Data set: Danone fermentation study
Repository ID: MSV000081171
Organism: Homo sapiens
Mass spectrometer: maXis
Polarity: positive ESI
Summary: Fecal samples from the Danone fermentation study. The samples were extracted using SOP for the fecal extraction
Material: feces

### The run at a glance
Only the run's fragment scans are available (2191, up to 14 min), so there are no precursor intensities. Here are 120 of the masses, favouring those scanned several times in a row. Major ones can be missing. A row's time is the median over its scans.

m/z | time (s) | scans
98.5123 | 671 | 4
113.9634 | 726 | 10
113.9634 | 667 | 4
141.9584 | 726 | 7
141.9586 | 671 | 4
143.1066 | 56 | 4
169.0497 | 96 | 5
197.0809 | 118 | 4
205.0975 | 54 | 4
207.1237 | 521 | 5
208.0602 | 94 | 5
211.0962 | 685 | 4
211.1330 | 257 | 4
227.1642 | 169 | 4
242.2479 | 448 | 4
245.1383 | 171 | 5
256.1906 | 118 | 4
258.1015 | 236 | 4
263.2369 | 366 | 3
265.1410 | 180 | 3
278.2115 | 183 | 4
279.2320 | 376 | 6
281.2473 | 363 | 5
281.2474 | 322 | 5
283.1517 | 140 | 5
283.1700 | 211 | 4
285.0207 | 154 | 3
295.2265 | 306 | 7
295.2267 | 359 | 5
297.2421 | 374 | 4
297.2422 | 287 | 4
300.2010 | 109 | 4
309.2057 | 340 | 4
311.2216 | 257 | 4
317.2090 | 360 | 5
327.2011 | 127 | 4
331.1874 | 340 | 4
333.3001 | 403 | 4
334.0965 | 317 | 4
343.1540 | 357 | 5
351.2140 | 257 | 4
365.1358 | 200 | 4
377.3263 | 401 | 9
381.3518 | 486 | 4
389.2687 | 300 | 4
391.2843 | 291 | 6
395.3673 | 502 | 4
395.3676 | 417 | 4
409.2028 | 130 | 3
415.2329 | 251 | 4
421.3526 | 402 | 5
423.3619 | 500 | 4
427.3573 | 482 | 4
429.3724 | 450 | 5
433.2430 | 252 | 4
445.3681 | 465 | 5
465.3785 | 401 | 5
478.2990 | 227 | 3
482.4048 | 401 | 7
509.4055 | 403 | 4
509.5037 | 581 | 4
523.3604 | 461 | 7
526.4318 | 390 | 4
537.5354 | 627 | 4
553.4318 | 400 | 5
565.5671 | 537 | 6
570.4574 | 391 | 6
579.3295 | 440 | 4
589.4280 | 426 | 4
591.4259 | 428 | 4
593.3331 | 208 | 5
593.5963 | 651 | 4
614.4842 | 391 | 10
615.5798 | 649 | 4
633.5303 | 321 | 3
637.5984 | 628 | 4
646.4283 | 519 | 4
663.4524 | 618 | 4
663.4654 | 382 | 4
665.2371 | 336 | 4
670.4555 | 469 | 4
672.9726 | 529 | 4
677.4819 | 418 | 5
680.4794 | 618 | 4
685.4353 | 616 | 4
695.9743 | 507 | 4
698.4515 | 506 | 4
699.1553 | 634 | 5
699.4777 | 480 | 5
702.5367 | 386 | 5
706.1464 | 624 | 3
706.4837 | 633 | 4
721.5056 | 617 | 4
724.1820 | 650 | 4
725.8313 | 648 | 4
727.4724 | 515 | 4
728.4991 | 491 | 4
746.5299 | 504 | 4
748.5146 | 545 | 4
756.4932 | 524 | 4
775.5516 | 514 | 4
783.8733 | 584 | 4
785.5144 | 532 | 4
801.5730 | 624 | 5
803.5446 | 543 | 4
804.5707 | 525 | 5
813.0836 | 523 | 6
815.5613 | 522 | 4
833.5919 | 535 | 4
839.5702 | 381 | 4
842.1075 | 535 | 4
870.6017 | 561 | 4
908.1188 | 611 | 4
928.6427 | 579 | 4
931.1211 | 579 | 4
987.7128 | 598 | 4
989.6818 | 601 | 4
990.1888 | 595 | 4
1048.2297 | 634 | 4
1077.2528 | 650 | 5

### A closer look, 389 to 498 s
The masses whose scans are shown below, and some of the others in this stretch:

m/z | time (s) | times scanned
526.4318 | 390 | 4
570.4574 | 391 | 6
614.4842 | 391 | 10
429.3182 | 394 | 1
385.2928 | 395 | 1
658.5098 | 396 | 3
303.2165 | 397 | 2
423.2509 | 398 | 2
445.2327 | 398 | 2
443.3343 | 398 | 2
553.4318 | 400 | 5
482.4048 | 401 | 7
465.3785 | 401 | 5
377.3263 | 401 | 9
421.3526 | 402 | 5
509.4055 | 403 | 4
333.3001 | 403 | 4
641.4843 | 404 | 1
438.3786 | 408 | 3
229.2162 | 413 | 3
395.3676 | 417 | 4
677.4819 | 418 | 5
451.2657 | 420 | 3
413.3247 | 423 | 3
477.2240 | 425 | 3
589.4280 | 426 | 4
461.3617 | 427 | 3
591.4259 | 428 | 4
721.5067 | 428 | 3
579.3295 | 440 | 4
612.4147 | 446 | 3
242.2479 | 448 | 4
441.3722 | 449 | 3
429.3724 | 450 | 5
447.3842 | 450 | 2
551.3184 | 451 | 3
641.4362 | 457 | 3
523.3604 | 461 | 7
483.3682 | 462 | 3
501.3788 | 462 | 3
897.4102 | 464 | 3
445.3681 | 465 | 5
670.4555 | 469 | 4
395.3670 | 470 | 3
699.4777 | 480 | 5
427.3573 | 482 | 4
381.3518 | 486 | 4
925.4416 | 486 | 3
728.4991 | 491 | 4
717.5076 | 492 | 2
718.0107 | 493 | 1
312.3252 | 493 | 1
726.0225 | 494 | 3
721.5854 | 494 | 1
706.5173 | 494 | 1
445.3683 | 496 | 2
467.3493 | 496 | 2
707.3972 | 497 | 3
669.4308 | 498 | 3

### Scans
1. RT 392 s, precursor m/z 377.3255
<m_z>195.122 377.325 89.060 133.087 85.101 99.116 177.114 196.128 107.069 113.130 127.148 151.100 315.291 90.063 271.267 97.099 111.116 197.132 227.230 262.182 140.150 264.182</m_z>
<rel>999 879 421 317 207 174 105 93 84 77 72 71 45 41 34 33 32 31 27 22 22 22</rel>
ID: [M+H]+ of C21H44O5; a weak lead is 2-[2-[2-(2-tridecoxyethoxy)ethoxy]ethoxy]ethanol, CCCCCCCCCCCCCOCCOCCOCCOCCO or something close to it. (p = 0.51). Class: Organooxygen compounds. This scan alone may not settle the call.
Fragment ions:
- 377.325 C21H45O5+ (precursor)
- 195.122 C8H19O5+
- 127.148 C9H19+
- 99.116 C7H15+
- 85.101 C6H13+

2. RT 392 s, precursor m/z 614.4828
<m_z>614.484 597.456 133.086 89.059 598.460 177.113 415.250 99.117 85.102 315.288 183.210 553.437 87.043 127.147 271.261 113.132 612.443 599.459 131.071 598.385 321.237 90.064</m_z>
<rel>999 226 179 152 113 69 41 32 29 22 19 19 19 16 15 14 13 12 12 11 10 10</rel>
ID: [M+NH4]+ of C31H64O10; a weak lead is CCCCCCCCCCCCCOCCOCCOCCOCCOCCOCCOCCOCCOCCO or something close to it. (p = 0.51).
Fragment ions:
- 614.484 C31H68NO10+ (precursor)
- 597.456 C31H65O10+ (NH3 lost)
- 315.288 C19H39O3+
- 183.210 C13H27+
- 177.113 C8H17O4+
- 133.086 C6H13O3+
- 131.071 C6H11O3+
- 127.147 C9H19+
- 113.132 C8H17+
- 99.117 C7H15+
- 89.059 C4H9O2+
- 85.102 C6H13+
Possible structures for C31H64O10 [M+NH4]+ (probability):
- CCCCCCCCCCCCCOCCOCCOCCOCCOCCOCCOCCOCCOCCO: 0.37
- CC(C)CCCCCCCCCCOCCOCCOCCOCCOCCOCCOCCOCCOCCO: 0.06
- CCCCCCCCCCC(C)COCCOCCOCCOCCOCCOCCOCCOCCOCCO: 0.04
- not listed: 0.53

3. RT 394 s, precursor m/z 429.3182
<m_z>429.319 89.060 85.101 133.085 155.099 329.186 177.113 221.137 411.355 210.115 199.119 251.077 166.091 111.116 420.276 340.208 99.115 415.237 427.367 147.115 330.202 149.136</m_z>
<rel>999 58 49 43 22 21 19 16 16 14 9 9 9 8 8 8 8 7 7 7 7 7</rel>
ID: Likely Laureth-5, CCCCCCCCCCCCOCCOCCOCCOCCOCCO or a close isomer (C22H46O6, [M+Na]+). This scan alone may not settle the call. (p = 0.73).
Fragment ions:
- 429.319 C22H46NaO6+ (precursor)
- 85.101 C6H13+
Possible structures for C22H46O6 [M+Na]+ (probability):
- Laureth-5, CCCCCCCCCCCCOCCOCCOCCOCCOCCO: 0.34
- not listed: 0.66

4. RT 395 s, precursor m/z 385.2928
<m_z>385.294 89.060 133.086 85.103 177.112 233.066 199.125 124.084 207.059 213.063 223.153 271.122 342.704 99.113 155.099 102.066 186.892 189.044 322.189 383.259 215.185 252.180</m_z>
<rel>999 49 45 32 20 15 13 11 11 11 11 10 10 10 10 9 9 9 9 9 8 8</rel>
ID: [M+Na]+ of C20H42O5; a weak lead is 3,6,9,12-Tetraoxatetracosan-1-ol, CCCCCCCCCCCCOCCOCCOCCOCCO or something close to it.

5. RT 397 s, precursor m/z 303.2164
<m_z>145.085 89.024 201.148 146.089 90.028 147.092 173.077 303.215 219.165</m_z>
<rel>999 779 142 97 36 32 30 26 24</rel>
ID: Likely dibutyl 2-butoxybutanedioate, CCCCOC(=O)CC(OCCCC)C(=O)OCCCC (C16H30O5, [M+H]+). (p = 0.72).
Fragment ions:
- 303.215 C16H31O5+ (precursor)
- 201.148 C11H21O3+
- 145.085 C7H13O3+
- 89.024 C3H5O3+
Possible structures for C16H30O5 [M+H]+ (probability):
- dibutyl 2-butoxybutanedioate, CCCCOC(=O)CC(OCCCC)C(=O)OCCCC: 0.72
- bis(2-methylpropyl) 2-(2-methylpropoxy)butanedioate, CC(C)COC(=O)CC(OCC(C)C)C(=O)OCC(C)C: 0.03
- not listed: 0.25

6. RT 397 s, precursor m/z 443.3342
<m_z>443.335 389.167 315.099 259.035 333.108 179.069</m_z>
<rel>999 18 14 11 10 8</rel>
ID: The ion is C23H48NaO6+. This ion alone may not settle the call.

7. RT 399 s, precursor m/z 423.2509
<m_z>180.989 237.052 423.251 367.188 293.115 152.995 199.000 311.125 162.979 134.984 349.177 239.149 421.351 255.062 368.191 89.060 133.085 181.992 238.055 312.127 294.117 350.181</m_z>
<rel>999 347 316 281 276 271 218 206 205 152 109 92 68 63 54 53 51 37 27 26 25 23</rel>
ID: Likely dibutyl 2-dibutoxyphosphorylbutanedioate, CCCCOC(=O)CC(C(=O)OCCCC)P(=O)(OCCCC)OCCCC (C20H39O7P, [M+H]+). (p = 0.76).
Fragment ions:
- 423.251 C20H40O7P+ (precursor)
- 367.188 C16H32O7P+ (C4H8 lost)
- 349.177 C16H30O6P+ (C4H10O lost)
- 311.125 C12H24O7P+
- 293.115 C12H22O6P+
- 255.062 C8H16O7P+
- 237.052 C8H14O6P+
- 199.000 C4H8O7P+
- 180.989 C4H6O6P+
- 162.979 C4H4O5P+
- 152.995 C3H6O5P+
- 134.984 C3H4O4P+
- 133.085 C6H13O3+
- 89.060 C4H9O2+
Possible structures for C20H39O7P [M+H]+ (probability):
- dibutyl 2-dibutoxyphosphorylbutanedioate, CCCCOC(=O)CC(C(=O)OCCCC)P(=O)(OCCCC)OCCCC: 0.76
- not listed: 0.24

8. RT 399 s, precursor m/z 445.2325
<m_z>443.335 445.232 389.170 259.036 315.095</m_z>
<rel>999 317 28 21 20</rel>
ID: Elutes with scan 7, and together they fit one molecule, C20H39O7P, as [M+H]+ there and [M+Na]+ here. That would make the ion C20H39NaO7P+.

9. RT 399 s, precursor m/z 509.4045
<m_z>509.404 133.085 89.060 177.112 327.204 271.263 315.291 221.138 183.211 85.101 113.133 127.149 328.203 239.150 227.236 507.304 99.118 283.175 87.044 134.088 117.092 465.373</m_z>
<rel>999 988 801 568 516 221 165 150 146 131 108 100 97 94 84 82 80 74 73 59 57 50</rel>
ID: Ion C27H57O8+, likely [M+H]+ of C27H56O8; structure open. (p = 0.89).
Fragment ions:
- 509.404 C27H57O8+ (precursor)
- 283.175 C12H27O7+
- 271.263 C17H35O2+
- 239.150 C10H23O6+
- 227.236 C15H31O+
- 183.211 C13H27+
- 127.149 C9H19+
- 113.133 C8H17+
- 87.044 C4H7O2+
- 85.101 C6H13+
Possible structures for C27H56O8 [M+H]+ (probability):
- CCCCCCCCCCCCCOCCOCCOCCOCCOCCOCCOCCO: 0.27
- CC(C)CCCCCCCCCCOCCOCCOCCOCCOCCOCCOCCO: 0.11
- not listed: 0.62

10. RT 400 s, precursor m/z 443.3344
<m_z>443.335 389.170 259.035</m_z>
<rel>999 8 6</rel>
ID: The ion is C23H48NaO6+. This ion alone may not settle the call.

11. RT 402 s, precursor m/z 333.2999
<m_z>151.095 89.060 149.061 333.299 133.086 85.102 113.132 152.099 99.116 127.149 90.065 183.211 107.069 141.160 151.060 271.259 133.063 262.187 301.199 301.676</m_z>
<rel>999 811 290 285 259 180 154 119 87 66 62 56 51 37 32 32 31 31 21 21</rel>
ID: Ion C19H41O4+, likely [M+H]+ of C19H40O4; structure open. (p = 0.92). Class: Organooxygen compounds. This scan alone may not settle the call.
Fragment ions:
- 333.299 C19H41O4+ (precursor)
- 183.211 C13H27+
- 151.095 C6H15O4+
- 113.132 C8H17+
Possible structures for C19H40O4 [M+H]+ (probability):
- 2-[2-(2-tridecoxyethoxy)ethoxy]ethanol, CCCCCCCCCCCCCOCCOCCOCCO: 0.46
- 2-[2-[2-(11-methyldodecoxy)ethoxy]ethoxy]ethanol, CC(C)CCCCCCCCCCOCCOCCOCCO: 0.04
- not listed: 0.50

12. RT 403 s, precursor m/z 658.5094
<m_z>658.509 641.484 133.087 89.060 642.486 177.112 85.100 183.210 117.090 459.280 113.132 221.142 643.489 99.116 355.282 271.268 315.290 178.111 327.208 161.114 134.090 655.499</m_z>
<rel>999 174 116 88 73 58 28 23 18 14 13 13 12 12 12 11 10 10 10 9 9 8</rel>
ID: [M+NH4]+ of C33H68O11; a weak lead is C13-Alcohol-10-ethoxylate, CCCCCCCCCCCCCOCCOCCOCCOCCOCCOCCOCCOCCOCCOCCO or something close to it. (p = 0.52).
Fragment ions:
- 658.509 C33H72NO11+ (precursor)
- 641.484 C33H69O11+ (NH3 lost)
- 459.280 C20H43O11+
- 315.290 C19H39O3+
- 177.112 C8H17O4+
- 133.087 C6H13O3+
- 113.132 C8H17+
- 99.116 C7H15+
- 89.060 C4H9O2+
- 85.100 C6H13+
Possible structures for C33H68O11 [M+NH4]+ (probability):
- C13-Alcohol-10-ethoxylate, CCCCCCCCCCCCCOCCOCCOCCOCCOCCOCCOCCOCCOCCOCCO: 0.40
- CC(C)CCCCCCCCCCOCCOCCOCCOCCOCCOCCOCCOCCOCCOCCO: 0.07
- not listed: 0.53

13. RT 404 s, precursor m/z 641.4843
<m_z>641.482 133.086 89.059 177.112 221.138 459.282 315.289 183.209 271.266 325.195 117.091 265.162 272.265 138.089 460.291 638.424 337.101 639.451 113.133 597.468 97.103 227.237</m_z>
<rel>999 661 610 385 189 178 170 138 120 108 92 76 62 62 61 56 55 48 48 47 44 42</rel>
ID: [M+H]+ of C33H68O11; a weak lead is C13-Alcohol-10-ethoxylate, CCCCCCCCCCCCCOCCOCCOCCOCCOCCOCCOCCOCCOCCOCCO or something close to it. (p = 0.50).
Fragment ions:
- 641.482 C33H69O11+ (precursor)
- 315.289 C19H39O3+
- 227.237 C15H31O+
- 221.138 C10H21O5+
- 177.112 C8H17O4+
- 133.086 C6H13O3+
- 117.091 C6H13O2+
- 113.133 C8H17+
- 89.059 C4H9O2+
Possible structures for C33H68O11 [M+H]+ (probability):
- C13-Alcohol-10-ethoxylate, CCCCCCCCCCCCCOCCOCCOCCOCCOCCOCCOCCOCCOCCOCCO: 0.34
- CC(C)CCCCCCCCCCOCCOCCOCCOCCOCCOCCOCCOCCOCCOCCO: 0.03
- not listed: 0.63

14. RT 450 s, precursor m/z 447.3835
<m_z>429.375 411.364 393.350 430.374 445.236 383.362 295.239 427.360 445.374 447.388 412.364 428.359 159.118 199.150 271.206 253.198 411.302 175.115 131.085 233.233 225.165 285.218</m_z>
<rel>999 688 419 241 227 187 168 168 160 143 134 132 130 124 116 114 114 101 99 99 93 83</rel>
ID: Ion formula probably C29H51O3+.

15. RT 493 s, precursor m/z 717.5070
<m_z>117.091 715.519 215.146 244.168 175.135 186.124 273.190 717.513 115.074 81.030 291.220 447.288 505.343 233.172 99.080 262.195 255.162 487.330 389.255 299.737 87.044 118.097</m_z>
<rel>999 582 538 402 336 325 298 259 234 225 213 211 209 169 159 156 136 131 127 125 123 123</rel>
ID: Low-mass fragments fit 117.091 C6H13O2+, 99.080 C6H11O+, 87.044 C4H7O2+.

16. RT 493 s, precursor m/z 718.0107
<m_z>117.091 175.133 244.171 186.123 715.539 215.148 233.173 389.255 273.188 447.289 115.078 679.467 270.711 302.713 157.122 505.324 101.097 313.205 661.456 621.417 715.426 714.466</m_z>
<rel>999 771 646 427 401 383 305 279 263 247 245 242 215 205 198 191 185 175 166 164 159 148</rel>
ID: Low-mass fragments fit 157.122 C9H17O2+, 117.091 C6H13O2+.

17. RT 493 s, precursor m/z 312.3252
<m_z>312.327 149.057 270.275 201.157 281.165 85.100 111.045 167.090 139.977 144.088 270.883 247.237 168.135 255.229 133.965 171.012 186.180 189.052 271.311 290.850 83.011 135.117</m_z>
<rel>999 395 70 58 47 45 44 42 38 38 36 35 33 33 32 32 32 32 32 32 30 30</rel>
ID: Ion formula probably C20H42NO+. This scan alone may not settle the call.

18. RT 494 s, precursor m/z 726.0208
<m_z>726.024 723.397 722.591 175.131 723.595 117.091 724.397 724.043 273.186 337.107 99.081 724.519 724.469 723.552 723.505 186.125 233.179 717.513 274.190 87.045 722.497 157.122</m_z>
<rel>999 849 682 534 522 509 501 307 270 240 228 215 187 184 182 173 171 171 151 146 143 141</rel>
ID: Low-mass fragments fit 117.091 C6H13O2+, 87.045 C4H7O2+.

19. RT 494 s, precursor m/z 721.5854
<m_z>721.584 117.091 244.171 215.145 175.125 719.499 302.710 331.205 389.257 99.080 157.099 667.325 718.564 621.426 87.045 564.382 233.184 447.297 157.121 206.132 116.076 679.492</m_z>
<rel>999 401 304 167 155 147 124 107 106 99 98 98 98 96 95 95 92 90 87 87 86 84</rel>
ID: Low-mass fragments fit 117.091 C6H13O2+, 99.080 C6H11O+.

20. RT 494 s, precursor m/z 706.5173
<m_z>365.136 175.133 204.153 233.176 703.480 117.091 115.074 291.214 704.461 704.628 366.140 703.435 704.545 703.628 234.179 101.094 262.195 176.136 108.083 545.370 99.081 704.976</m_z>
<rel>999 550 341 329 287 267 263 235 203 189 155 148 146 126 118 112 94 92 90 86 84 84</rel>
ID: Low-mass fragments fit 117.091 C6H13O2+, 99.081 C6H11O+.

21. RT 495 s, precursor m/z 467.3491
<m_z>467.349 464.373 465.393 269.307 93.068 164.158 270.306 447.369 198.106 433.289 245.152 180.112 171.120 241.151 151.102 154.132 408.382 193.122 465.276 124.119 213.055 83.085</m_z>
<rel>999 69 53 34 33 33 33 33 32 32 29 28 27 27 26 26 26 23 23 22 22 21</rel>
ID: Ion formula probably C29H48NaO3+. This ion alone may not settle the call.

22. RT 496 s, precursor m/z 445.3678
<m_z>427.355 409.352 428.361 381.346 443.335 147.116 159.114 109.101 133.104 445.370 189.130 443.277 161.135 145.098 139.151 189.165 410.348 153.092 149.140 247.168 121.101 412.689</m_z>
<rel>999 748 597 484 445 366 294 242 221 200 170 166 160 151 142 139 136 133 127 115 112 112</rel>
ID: The ion is C29H49O3+.

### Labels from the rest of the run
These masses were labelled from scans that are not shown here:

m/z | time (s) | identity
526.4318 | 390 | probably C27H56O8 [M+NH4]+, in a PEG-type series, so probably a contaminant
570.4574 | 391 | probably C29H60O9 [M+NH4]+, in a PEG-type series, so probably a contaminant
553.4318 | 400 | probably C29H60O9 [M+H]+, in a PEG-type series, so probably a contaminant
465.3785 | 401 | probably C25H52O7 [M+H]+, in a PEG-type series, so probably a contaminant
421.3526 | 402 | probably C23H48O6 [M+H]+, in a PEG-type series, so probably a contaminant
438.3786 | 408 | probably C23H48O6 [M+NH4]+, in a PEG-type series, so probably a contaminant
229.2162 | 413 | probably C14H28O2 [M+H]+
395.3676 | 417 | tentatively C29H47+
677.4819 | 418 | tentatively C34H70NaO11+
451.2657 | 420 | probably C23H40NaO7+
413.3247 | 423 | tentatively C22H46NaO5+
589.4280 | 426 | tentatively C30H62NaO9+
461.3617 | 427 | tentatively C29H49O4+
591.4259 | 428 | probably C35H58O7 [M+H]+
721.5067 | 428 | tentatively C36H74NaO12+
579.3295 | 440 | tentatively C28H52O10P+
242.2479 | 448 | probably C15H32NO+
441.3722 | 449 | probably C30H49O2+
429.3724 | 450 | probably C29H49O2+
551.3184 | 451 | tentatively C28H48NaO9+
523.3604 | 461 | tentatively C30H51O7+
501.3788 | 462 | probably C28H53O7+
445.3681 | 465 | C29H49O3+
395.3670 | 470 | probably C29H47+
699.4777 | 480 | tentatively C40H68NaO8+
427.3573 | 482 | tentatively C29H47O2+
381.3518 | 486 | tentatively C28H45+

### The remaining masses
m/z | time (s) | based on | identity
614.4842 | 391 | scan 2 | tentatively CCCCCCCCCCCCCOCCOCCOCCOCCOCCOCCOCCOCCOCCO or an isomer, C31H64O10 [M+NH4]+, usually a lab contaminant
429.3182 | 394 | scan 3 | likely Laureth-5 or an isomer, C22H46O6 [M+Na]+, usually a lab contaminant
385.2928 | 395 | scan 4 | tentatively 3,6,9,12-Tetraoxatetracosan-1-ol or an isomer, C20H42O5 [M+Na]+, usually a lab contaminant
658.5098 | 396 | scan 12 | tentatively C13-Alcohol-10-ethoxylate or an isomer, C33H68O11 [M+NH4]+, usually a lab contaminant
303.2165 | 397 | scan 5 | likely dibutyl 2-butoxybutanedioate, C16H30O5 [M+H]+, usually a lab contaminant
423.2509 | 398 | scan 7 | likely dibutyl 2-dibutoxyphosphorylbutanedioate, C20H39O7P [M+H]+, usually a lab contaminant
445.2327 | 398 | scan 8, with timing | probably [M+Na]+ of the molecule that gives 423.2509 (likely dibutyl 2-dibutoxyphosphorylbutanedioate), usually a lab contaminant
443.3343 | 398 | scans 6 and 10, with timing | probably [M+Na]+ of the molecule that gives 421.3526 (C23H48O6), in a PEG-type series, so probably a contaminant
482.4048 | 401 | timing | probably [M+NH4]+ of the molecule that gives 465.3785 (C25H52O7), in a PEG-type series, so probably a contaminant
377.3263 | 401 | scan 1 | tentatively 2-[2-[2-(2-tridecoxyethoxy)ethoxy]ethoxy]ethanol or an isomer, C21H44O5 [M+H]+, usually a lab contaminant
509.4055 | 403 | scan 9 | probably C27H56O8 [M+H]+, in a PEG-type series, so probably a contaminant
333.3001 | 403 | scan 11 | probably C19H40O4 [M+H]+, in a PEG-type series, so probably a contaminant
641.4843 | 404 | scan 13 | tentatively C13-Alcohol-10-ethoxylate or an isomer, C33H68O11 [M+H]+, usually a lab contaminant
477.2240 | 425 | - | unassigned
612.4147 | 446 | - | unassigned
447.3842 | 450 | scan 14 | tentatively C29H51O3+
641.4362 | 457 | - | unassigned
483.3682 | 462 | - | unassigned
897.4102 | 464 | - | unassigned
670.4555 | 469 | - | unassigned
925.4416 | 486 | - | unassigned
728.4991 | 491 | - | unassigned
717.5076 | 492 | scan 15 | unassigned
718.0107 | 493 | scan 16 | unassigned
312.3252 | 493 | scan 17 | tentatively C20H42NO+
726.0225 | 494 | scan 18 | unassigned
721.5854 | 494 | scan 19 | unassigned
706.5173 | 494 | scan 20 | unassigned
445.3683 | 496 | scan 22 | probably C29H49O3+
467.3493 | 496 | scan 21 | tentatively C29H48NaO3+
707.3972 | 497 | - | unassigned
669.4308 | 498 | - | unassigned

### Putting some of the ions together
- At 398 s, 2 masses probably come from one molecule, likely dibutyl 2-dibutoxyphosphorylbutanedioate (C20H39O7P), usually a lab contaminant: 423.2509 [M+H]+ and 445.2327 [M+Na]+.
- At 401 s, 2 masses probably come from one molecule, C25H52O7, in a PEG-type series, so probably a contaminant: 465.3785 [M+H]+ and 482.4048 [M+NH4]+.
- At 402 s, 2 masses probably come from one molecule, C23H48O6, in a PEG-type series, so probably a contaminant: 421.3526 [M+H]+ and 443.3343 [M+Na]+.